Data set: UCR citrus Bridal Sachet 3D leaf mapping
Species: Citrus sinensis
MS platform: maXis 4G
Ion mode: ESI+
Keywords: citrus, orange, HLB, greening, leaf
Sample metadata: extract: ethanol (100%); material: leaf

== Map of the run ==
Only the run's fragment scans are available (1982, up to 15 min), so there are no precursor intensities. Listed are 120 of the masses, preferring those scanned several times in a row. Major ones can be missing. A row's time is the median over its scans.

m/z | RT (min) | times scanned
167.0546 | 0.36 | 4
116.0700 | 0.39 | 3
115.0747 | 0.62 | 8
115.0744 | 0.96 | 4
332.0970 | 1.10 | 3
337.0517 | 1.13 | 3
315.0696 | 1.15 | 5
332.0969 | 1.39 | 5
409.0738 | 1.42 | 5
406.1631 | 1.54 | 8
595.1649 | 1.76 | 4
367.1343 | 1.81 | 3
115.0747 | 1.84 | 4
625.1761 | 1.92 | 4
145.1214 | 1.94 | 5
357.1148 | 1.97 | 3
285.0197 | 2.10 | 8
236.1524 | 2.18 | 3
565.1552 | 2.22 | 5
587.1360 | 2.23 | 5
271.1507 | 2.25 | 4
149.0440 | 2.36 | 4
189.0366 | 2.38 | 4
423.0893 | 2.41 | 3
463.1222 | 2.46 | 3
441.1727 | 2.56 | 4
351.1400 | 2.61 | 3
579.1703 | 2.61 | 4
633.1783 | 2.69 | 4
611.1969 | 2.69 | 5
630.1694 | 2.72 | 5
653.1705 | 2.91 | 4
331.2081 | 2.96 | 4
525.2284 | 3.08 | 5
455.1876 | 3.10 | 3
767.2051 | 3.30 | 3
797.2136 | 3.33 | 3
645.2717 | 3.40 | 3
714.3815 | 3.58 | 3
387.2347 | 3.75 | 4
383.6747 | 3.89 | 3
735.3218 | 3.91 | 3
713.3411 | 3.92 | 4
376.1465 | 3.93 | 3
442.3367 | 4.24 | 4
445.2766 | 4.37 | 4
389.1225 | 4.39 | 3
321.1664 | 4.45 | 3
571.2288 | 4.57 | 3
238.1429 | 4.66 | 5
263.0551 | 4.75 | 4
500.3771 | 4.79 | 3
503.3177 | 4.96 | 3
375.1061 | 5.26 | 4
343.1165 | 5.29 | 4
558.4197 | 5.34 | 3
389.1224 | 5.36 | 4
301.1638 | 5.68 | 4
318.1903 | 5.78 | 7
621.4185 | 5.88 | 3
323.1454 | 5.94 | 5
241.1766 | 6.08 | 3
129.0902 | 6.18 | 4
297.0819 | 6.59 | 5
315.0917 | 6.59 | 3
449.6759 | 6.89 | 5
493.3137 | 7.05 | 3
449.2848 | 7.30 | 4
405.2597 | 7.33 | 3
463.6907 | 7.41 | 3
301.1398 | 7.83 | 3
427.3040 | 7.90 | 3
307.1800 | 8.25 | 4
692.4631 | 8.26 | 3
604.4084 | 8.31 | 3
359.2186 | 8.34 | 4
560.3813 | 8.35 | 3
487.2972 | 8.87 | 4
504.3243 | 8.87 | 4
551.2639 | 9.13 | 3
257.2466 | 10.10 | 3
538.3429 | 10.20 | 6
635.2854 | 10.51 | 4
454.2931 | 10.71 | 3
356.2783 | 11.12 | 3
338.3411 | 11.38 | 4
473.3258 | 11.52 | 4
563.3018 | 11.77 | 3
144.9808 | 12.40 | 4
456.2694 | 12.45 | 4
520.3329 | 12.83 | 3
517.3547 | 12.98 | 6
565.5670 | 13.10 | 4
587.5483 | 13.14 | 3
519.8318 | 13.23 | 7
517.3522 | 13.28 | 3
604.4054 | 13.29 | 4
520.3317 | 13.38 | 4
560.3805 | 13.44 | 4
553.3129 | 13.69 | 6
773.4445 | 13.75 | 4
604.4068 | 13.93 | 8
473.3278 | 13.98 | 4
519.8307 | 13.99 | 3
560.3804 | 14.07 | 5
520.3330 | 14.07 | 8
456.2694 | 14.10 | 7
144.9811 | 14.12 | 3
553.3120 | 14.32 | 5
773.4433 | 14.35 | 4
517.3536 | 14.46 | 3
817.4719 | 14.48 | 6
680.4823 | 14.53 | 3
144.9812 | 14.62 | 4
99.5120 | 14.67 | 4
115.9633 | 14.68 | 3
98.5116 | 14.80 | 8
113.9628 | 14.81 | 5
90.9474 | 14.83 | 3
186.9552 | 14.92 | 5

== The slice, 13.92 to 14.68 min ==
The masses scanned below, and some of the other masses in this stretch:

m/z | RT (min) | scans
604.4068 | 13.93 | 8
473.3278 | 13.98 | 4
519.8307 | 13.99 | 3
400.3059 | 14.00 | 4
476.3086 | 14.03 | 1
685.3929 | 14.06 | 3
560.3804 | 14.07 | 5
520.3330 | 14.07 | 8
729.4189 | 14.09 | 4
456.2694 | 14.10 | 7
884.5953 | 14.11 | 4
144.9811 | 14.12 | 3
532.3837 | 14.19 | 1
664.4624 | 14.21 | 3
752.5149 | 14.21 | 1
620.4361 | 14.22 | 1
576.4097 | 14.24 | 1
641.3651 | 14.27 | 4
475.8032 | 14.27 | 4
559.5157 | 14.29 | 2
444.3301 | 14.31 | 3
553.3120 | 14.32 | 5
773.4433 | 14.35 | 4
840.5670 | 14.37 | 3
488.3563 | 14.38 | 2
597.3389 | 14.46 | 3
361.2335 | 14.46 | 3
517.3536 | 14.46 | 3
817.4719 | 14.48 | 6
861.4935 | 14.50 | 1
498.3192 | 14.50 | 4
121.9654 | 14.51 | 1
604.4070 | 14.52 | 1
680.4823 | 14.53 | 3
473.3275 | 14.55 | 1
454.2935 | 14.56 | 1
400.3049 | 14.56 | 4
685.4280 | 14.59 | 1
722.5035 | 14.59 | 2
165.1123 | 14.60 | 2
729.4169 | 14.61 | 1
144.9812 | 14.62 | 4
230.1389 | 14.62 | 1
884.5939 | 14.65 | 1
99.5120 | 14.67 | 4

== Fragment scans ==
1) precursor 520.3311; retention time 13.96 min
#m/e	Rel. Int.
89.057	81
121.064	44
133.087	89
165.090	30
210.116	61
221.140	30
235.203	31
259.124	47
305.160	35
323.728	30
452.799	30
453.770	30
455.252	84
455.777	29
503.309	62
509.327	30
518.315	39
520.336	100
Best ion formula, uncertain: C22H50NO12+. Much of the strong signal is not assigned to this ion.

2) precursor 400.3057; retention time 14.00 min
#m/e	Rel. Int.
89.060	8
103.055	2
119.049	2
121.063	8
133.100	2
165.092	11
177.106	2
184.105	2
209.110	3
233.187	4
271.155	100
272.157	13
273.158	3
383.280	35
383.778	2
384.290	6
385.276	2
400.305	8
Tentatively Triton X-45(n=4), CC(C)(C)CC(C)(C)c1ccc(OCCOCCOCCOCCO)cc1 (C22H38O5, [M+NH4]+). Class: Benzene and substituted derivatives.
Structure candidates for C22H38O5 [M+NH4]+, most likely first:
- Triton X-45(n=4), CC(C)(C)CC(C)(C)c1ccc(OCCOCCOCCOCCO)cc1: 66%
- CCCCCC(C)(C)c1ccc(OCCOCCOCCOCCO)cc1: 3%
- none of these: 31%
Fragment ions:
- 121.063: C8H9O+
- 271.155: C14H23O5+ loss of C8H19N
- 383.280: C22H39O5+ loss of NH3
- 400.305: precursor

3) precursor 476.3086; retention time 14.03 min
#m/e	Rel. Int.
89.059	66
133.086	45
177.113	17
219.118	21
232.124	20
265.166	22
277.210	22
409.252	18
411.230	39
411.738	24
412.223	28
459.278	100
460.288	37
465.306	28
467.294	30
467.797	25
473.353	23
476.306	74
Best ion formula, uncertain: C20H46NO11+. A better scan would help confirm this.

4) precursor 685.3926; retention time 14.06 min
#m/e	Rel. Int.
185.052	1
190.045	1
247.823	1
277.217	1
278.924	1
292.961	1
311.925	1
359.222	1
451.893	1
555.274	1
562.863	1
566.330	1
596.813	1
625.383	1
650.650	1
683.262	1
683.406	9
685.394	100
Ion formula C34H62KO11+; adduct and structure open. Another ion of the same compound would help confirm this.

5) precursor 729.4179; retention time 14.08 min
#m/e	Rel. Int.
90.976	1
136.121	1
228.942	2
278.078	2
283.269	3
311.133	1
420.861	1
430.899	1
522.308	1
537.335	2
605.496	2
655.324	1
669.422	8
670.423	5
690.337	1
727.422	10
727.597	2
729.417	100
Ion formula C36H66KO12+; adduct and structure open. Another ion of the same compound would help confirm this.

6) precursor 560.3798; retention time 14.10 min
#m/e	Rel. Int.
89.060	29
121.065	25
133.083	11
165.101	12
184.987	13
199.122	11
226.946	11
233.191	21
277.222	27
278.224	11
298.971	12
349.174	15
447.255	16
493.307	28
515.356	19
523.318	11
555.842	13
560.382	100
Best ion formula, uncertain: C29H54NO9+. The call may need more than this one scan.

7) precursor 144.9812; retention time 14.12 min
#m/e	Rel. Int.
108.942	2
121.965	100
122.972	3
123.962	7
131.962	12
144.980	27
Likely inorganic or metal-containing ion.

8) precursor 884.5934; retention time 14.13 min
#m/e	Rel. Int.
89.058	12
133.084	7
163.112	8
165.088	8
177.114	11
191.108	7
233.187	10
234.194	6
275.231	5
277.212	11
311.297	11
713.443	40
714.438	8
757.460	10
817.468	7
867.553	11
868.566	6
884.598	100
Small ions: 89.058 C4H9O2+. Possible markers: 89.058 (polyethylene glycol unit).

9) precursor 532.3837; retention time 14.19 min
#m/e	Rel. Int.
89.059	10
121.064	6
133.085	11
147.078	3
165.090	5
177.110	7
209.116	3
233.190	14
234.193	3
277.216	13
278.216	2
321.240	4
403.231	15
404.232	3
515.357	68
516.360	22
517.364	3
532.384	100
[M+NH4]+ of C28H50O8, probably CC(C)(C)CC(C)(C)c1ccc(OCCOCCOCCOCCOCCOCCOCCO)cc1.
Structure candidates for C28H50O8 [M+NH4]+, most likely first:
- CC(C)(C)CC(C)(C)c1ccc(OCCOCCOCCOCCOCCOCCOCCO)cc1: 76%
- CCCCCC(C)(C)c1ccc(OCCOCCOCCOCCOCCOCCOCCO)cc1: 4%
- none of these: 20%
Fragment ions:
- 121.064: C8H9O+
- 147.078: C10H11O+
- 165.090: C10H13O2+
- 209.116: C12H17O3+
- 233.190: C16H25O+
- 277.216: C18H29O2+
- 403.231: C20H35O8+ loss of C8H19N
- 515.357: C28H51O8+ loss of NH3
- 532.384: precursor

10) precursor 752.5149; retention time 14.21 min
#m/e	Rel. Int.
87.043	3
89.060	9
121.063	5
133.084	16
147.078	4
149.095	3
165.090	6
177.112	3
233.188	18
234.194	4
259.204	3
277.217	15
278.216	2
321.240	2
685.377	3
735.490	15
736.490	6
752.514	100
Tentatively CC(C)(C)CC(C)(C)c1ccc(OCCOCCOCCOCCOCCOCCOCCOCCOCCOCCOCCOCCO)cc1 or a related isomer (C38H70O13, [M+NH4]+).
Structure candidates for C38H70O13 [M+NH4]+, most likely first:
- CC(C)(C)CC(C)(C)c1ccc(OCCOCCOCCOCCOCCOCCOCCOCCOCCOCCOCCOCCO)cc1: 47%
- CCCCCCCCc1ccc(OCCOCCOCCOCCOCCOCCOCCOCCOCCOCCOCCOCCO)cc1: 12%
- none of these: 41%
Fragment ions:
- 87.043: C4H7O2+
- 89.060: C4H9O2+
- 133.084: C6H13O3+
- 149.095: C10H13O+
- 165.090: C10H13O2+
- 177.112: C8H17O4+
- 233.188: C16H25O+
- 259.204: C18H27O+
- 277.217: C18H29O2+
- 321.240: C20H33O3+
- 735.490: C38H71O13+ loss of NH3
- 752.514: precursor

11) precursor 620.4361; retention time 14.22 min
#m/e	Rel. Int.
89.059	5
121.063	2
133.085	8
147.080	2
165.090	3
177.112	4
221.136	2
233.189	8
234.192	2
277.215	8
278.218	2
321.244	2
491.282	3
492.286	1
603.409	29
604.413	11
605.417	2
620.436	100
Tentatively Igepal CA, CC(C)(C)CC(C)(C)c1ccc(OCCOCCOCCOCCOCCOCCOCCOCCOCCO)cc1 (C32H58O10, [M+NH4]+).
Structure candidates for C32H58O10 [M+NH4]+, most likely first:
- Igepal CA, CC(C)(C)CC(C)(C)c1ccc(OCCOCCOCCOCCOCCOCCOCCOCCOCCO)cc1: 60%
- CCCCCCCCc1ccc(OCCOCCOCCOCCOCCOCCOCCOCCOCCO)cc1: 13%
- none of these: 27%
Fragment ions:
- 89.059: C4H9O2+
- 121.063: C8H9O+
- 133.085: C6H13O3+
- 147.080: C10H11O+
- 165.090: C10H13O2+
- 177.112: C8H17O4+
- 221.136: C10H21O5+
- 233.189: C16H25O+
- 277.215: C18H29O2+
- 491.282: C24H43O10+ loss of C8H19N
- 603.409: C32H59O10+ loss of NH3
- 620.436: precursor

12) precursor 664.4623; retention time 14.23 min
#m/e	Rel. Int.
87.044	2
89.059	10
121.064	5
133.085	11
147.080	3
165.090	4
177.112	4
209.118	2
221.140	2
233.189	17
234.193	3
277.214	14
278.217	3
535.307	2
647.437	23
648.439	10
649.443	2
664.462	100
Tentatively Oxtoxynol-10, CC(C)(C)CC(C)(C)c1ccc(OCCOCCOCCOCCOCCOCCOCCOCCOCCOCCO)cc1 (C34H62O11, [M+NH4]+).
Structure candidates for C34H62O11 [M+NH4]+, most likely first:
- Oxtoxynol-10, CC(C)(C)CC(C)(C)c1ccc(OCCOCCOCCOCCOCCOCCOCCOCCOCCOCCO)cc1: 60%
- CCCCCCCCc1ccc(OCCOCCOCCOCCOCCOCCOCCOCCOCCOCCO)cc1: 10%
- CCCCCC(C)(C)c1ccc(OCCOCCOCCOCCOCCOCCOCCOCCOCCOCCO)cc1: 4%
- none of these: 26%
Fragment ions:
- 87.044: C4H7O2+
- 89.059: C4H9O2+
- 121.064: C8H9O+
- 133.085: C6H13O3+
- 147.080: C10H11O+
- 165.090: C10H13O2+
- 177.112: C8H17O4+
- 209.118: C12H17O3+
- 233.189: C16H25O+
- 277.214: C18H29O2+
- 535.307: C26H47O11+ loss of C8H19N
- 647.437: C34H63O11+ loss of NH3
- 664.462: precursor

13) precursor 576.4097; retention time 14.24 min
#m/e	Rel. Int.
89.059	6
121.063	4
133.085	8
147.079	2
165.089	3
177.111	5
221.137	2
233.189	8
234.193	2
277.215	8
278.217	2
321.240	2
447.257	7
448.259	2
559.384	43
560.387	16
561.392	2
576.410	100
[M+NH4]+ of C30H54O9, probably Anapoe-X-114, CC(C)(C)CC(C)(C)c1ccc(OCCOCCOCCOCCOCCOCCOCCOCCO)cc1. Class: Benzene and substituted derivatives.
Structure candidates for C30H54O9 [M+NH4]+, most likely first:
- Anapoe-X-114, CC(C)(C)CC(C)(C)c1ccc(OCCOCCOCCOCCOCCOCCOCCOCCO)cc1: 75%
- CCCCCCCCc1ccc(OCCOCCOCCOCCOCCOCCOCCOCCO)cc1: 4%
- none of these: 21%
Fragment ions:
- 89.059: C4H9O2+
- 121.063: C8H9O+
- 133.085: C6H13O3+
- 147.079: C10H11O+
- 165.089: C10H13O2+
- 177.111: C8H17O4+
- 221.137: C10H21O5+
- 233.189: C16H25O+
- 277.215: C18H29O2+
- 447.257: C22H39O9+ loss of C8H19N
- 559.384: C30H55O9+ loss of NH3
- 576.410: precursor

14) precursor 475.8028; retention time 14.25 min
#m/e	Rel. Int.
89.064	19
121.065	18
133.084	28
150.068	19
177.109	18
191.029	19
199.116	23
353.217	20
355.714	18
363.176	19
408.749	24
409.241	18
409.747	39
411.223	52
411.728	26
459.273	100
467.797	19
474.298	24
Unassigned.

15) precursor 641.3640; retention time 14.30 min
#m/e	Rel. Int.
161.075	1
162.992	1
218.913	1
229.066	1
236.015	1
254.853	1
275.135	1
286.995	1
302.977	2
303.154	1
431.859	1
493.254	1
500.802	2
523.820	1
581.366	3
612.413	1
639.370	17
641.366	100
Ion formula C32H58KO10+; adduct and structure open. Another ion of the same compound would help confirm this.

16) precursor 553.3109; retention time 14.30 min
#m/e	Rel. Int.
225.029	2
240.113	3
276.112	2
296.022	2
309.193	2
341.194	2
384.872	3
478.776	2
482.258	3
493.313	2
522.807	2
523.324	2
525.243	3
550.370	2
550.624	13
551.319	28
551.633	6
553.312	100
Ion formula C28H50KO8+; adduct and structure open. Another ion of the same compound would help confirm this.

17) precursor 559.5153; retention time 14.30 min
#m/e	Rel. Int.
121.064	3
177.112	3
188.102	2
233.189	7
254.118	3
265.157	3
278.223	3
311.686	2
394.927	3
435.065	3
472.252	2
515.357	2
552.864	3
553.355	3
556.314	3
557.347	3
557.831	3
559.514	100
Best ion formula, uncertain: C34H68N2NaO2+. Another ion of the same compound would help confirm this.

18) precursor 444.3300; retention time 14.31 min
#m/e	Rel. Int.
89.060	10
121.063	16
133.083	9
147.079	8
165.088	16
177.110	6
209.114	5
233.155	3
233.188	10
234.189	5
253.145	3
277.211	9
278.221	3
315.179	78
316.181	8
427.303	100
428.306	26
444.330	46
[M+NH4]+ of C24H42O6, probably CC(C)(C)CC(C)(C)c1ccc(OCCOCCOCCOCCOCCO)cc1. Class: Benzene and substituted derivatives.
Structure candidates for C24H42O6 [M+NH4]+, most likely first:
- CC(C)(C)CC(C)(C)c1ccc(OCCOCCOCCOCCOCCO)cc1: 75%
- CCCCCC(C)(C)c1ccc(OCCOCCOCCOCCOCCO)cc1: 5%
- none of these: 20%
Fragment ions:
- 121.063: C8H9O+
- 147.079: C10H11O+
- 233.188: C16H25O+
- 315.179: C16H27O6+ loss of C8H19N
- 427.303: C24H43O6+ loss of NH3
- 444.330: precursor

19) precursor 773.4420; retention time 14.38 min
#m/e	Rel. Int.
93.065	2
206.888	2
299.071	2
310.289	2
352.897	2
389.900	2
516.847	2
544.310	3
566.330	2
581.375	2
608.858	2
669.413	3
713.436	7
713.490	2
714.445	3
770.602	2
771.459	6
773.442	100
Best ion formula, uncertain: C41H66NaO12+. A better scan would help confirm this.

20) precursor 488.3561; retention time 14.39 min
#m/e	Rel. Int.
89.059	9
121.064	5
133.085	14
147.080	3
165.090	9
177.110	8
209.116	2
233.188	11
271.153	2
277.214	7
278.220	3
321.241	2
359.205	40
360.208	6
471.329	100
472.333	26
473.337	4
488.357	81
[M+NH4]+ of C26H46O7, probably CC(C)(C)CC(C)(C)c1ccc(OCCOCCOCCOCCOCCOCCO)cc1.
Structure candidates for C26H46O7 [M+NH4]+, most likely first:
- CC(C)(C)CC(C)(C)c1ccc(OCCOCCOCCOCCOCCOCCO)cc1: 76%
- none of these: 24%
Fragment ions:
- 121.064: C8H9O+
- 165.090: C10H13O2+
- 233.188: C16H25O+
- 359.205: C18H31O7+ loss of C8H19N
- 471.329: C26H47O7+ loss of NH3
- 488.357: precursor

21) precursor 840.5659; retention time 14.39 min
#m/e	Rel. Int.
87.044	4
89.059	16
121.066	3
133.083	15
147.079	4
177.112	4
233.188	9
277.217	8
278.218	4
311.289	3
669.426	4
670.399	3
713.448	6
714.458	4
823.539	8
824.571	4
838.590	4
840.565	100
Best ion formula, uncertain: C42H82NO15+.
Structure candidates for C42H78O15 [M+NH4]+, most likely first:
- CCCCCCCCc1ccc(OCCOCCOCCOCCOCCOCCOCCOCCOCCOCCOCCOCCOCCOCCO)cc1: 9%
- Triton X-100.14, CC(C)(C)CC(C)(C)c1ccc(OCCOCCOCCOCCOCCOCCOCCOCCOCCOCCOCCOCCOCCOCCO)cc1: 6%
- none of these: 85%
Fragment ions:
- 87.044: C4H7O2+
- 89.059: C4H9O2+
- 147.079: C10H11O+
- 177.112: C8H17O4+
- 233.188: C16H25O+
- 277.217: C18H29O2+
- 670.399: C31H60NO14+ loss of C11H22O
- 714.458: C34H68NO14+ loss of C8H14O
- 823.539: C42H79O15+ loss of NH3
- 840.565: precursor

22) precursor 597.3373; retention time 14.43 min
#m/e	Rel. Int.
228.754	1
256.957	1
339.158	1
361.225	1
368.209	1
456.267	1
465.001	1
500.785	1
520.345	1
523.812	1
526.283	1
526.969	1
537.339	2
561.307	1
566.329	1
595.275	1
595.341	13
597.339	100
Ion formula C30H54KO9+; adduct and structure open. Another ion of the same compound would help confirm this.

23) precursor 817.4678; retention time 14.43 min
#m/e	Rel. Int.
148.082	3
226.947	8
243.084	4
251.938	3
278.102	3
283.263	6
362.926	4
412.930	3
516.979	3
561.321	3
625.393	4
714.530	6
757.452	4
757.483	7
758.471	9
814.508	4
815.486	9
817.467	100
Best ion formula, uncertain: C40H74KO14+. Another ion of the same compound would help confirm this.

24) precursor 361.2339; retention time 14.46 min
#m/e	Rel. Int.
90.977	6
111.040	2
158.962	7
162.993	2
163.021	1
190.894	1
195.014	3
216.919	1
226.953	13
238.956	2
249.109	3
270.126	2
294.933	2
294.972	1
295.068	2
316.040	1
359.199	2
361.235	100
Best ion formula, uncertain: C20H34NaO4+. A better scan would help confirm this.

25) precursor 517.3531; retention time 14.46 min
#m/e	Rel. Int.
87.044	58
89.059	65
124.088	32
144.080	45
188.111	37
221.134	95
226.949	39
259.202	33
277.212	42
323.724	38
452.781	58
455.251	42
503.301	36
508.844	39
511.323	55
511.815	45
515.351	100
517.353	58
Best ion formula, uncertain: C28H51O8+. What was isolated is the M+2 isotope of that ion.

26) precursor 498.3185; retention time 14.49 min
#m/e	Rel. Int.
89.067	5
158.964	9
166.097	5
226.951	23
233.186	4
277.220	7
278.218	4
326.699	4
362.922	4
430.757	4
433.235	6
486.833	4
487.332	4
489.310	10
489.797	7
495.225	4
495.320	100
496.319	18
Best ion formula, uncertain: C23H49NO8P+. The call may need more than this one scan. Much of the strong signal is not assigned to this ion.

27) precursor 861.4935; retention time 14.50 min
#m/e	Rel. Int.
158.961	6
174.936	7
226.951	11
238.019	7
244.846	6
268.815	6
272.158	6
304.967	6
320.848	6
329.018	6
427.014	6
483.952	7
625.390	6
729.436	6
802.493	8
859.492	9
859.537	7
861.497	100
Best ion formula, uncertain: C42H78KO15+. Another ion of the same compound would help confirm this.

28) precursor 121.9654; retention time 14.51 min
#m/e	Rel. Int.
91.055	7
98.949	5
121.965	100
Likely inorganic or metal-containing ion. A better scan would help confirm this.

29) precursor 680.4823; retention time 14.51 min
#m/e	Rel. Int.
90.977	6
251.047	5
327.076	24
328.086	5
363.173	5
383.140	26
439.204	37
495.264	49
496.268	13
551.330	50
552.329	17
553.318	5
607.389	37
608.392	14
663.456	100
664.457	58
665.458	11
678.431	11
[M+NH4]+ of C42H63O4P, probably Tris(2,4-di-tert-butylphenyl)phosphate, CC(C)(C)c1ccc(OP(=O)(Oc2ccc(C(C)(C)C)cc2C(C)(C)C)Oc2ccc(C(C)(C)C)cc2C(C)(C)C)c(C(C)(C)C)c1. Class: Organic phosphoric acids and derivatives.
Structure candidates for C42H63O4P [M+NH4]+, most likely first:
- Tris(2,4-di-tert-butylphenyl)phosphate, CC(C)(C)c1ccc(OP(=O)(Oc2ccc(C(C)(C)C)cc2C(C)(C)C)Oc2ccc(C(C)(C)C)cc2C(C)(C)C)c(C(C)(C)C)c1: 82%
- none of these: 18%
Fragment ions:
- 383.140: C22H24O4P+
- 439.204: C26H32O4P+
- 495.264: C30H40O4P+ loss of C12H27N
- 551.330: C34H48O4P+ loss of C8H19N
- 607.389: C38H56O4P+ loss of C4H11N
- 663.456: C42H64O4P+ loss of NH3

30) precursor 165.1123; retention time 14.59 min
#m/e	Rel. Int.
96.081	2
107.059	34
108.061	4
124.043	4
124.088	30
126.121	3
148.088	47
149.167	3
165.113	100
Ion formula C8H13N4+; adduct and structure open. A better scan would help confirm this.
Fragment ions:
- 96.081: C6H10N+ loss of C2H3N3
- 107.059: C6H7N2+ loss of C2H6N2
- 124.088: C6H10N3+ loss of C2H3N
- 165.113: precursor

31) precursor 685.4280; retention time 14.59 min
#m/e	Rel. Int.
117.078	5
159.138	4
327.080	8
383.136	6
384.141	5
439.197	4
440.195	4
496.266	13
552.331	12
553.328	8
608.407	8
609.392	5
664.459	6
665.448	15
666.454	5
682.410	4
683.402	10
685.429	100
Best ion formula, uncertain: C42H63NaO4P+. Another ion of the same compound would help confirm this.

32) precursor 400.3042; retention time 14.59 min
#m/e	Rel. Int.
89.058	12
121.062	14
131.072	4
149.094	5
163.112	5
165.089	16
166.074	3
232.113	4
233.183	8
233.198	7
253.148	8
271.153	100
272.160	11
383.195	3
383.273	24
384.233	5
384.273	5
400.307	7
Ion formula C22H42NO5+; adduct and structure open. A better scan would help confirm this.
Fragment ions:
- 163.112: C11H15O+
- 271.153: C14H23O5+ loss of C8H19N
- 384.273: C21H38NO5+ loss of CH4

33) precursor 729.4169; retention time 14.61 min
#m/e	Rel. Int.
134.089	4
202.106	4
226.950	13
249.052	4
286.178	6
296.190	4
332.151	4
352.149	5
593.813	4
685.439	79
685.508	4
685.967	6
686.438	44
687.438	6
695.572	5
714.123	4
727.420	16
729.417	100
Best ion formula, uncertain: C39H62NaO11+. A better scan would help confirm this. Much of the strong signal is not assigned to this ion.

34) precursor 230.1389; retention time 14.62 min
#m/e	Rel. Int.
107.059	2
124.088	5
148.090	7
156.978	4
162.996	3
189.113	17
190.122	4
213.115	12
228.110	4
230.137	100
Ion formula C12H16N5+; adduct and structure open. A better scan would help confirm this.

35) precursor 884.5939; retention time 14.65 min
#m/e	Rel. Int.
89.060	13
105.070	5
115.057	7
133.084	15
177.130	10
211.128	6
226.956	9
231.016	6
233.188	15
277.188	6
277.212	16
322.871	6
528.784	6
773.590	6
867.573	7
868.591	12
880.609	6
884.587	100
Small ions: 105.070 C8H9+, 89.060 C4H9O2+. Possible markers: 89.060 (polyethylene glycol unit).

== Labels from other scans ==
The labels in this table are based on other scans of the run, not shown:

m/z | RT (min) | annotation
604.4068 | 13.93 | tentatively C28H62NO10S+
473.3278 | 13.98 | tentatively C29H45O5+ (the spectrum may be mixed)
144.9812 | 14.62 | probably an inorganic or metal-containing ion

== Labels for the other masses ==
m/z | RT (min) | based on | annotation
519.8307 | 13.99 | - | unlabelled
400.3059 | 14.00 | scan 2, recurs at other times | tentatively Triton X-45(n=4), C22H38O5 [M+NH4]+, usually a lab contaminant (perhaps background, or a peak's tail)
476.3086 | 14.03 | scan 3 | tentatively C20H46NO11+
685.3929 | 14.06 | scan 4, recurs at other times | probably C34H62KO11+ (perhaps background, or a peak's tail)
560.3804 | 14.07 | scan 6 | tentatively C29H54NO9+
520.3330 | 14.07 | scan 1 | tentatively C22H50NO12+ (the spectrum may be mixed)
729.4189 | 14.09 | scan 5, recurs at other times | probably C36H66KO12+ (perhaps background, or a peak's tail)
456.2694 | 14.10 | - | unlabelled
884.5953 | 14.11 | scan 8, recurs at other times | unlabelled (perhaps background, or a peak's tail)
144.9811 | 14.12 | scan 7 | probably an inorganic or metal-containing ion
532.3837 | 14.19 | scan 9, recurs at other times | likely CC(C)(C)CC(C)(C)c1ccc(OCCOCCOCCOCCOCCOCCOCCO)cc1, C28H50O8 [M+NH4]+, usually a lab contaminant (perhaps background, or a peak's tail)
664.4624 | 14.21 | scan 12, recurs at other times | tentatively Oxtoxynol-10, C34H62O11 [M+NH4]+, usually a lab contaminant (perhaps background, or a peak's tail)
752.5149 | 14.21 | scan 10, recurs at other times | tentatively CC(C)(C)CC(C)(C)c1ccc(OCCOCCOCCOCCOCCOCCOCCOCCOCCOCCOCCOCCO)cc1 or an isomer, C38H70O13 [M+NH4]+, usually a lab contaminant (perhaps background, or a peak's tail)
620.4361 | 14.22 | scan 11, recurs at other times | tentatively Igepal CA, C32H58O10 [M+NH4]+, usually a lab contaminant (perhaps background, or a peak's tail)
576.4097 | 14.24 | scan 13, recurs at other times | likely Anapoe-X-114, C30H54O9 [M+NH4]+, usually a lab contaminant (perhaps background, or a peak's tail)
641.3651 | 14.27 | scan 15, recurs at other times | probably C32H58KO10+ (perhaps background, or a peak's tail)
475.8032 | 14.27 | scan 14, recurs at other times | unlabelled (perhaps background, or a peak's tail)
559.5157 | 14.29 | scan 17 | tentatively C34H68N2NaO2+
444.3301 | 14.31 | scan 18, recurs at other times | likely CC(C)(C)CC(C)(C)c1ccc(OCCOCCOCCOCCOCCO)cc1, C24H42O6 [M+NH4]+, usually a lab contaminant (perhaps background, or a peak's tail)
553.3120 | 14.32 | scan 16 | probably C28H50KO8+
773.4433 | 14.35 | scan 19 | tentatively C41H66NaO12+
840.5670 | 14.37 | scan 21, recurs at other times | tentatively C42H82NO15+ (perhaps background, or a peak's tail)
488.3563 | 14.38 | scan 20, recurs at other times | likely CC(C)(C)CC(C)(C)c1ccc(OCCOCCOCCOCCOCCOCCO)cc1, C26H46O7 [M+NH4]+, usually a lab contaminant (perhaps background, or a peak's tail)
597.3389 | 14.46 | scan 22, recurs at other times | probably C30H54KO9+ (perhaps background, or a peak's tail)
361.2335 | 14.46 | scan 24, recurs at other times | tentatively C20H34NaO4+ (perhaps background, or a peak's tail)
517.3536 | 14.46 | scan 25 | perhaps an isotope peak of C28H51O8+
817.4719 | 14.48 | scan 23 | tentatively C40H74KO14+
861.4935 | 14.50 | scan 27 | tentatively C42H78KO15+
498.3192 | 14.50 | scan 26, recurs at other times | tentatively C23H49NO8P+ (the spectrum may be mixed) (perhaps background, or a peak's tail)
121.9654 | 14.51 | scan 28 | probably an inorganic or metal-containing ion
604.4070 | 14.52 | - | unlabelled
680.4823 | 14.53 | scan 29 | likely Tris(2,4-di-tert-butylphenyl)phosphate, C42H63O4P [M+NH4]+, usually a lab contaminant
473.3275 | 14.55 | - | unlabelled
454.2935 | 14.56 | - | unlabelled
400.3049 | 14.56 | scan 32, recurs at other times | probably C22H42NO5+ (perhaps background, or a peak's tail)
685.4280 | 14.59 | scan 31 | tentatively C42H63NaO4P+
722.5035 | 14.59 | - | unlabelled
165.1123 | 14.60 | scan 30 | probably C8H13N4+
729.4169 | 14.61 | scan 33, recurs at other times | tentatively C39H62NaO11+ (the spectrum may be mixed) (perhaps background, or a peak's tail)
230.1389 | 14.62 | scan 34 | probably C12H16N5+
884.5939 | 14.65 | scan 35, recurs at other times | unlabelled (perhaps background, or a peak's tail)
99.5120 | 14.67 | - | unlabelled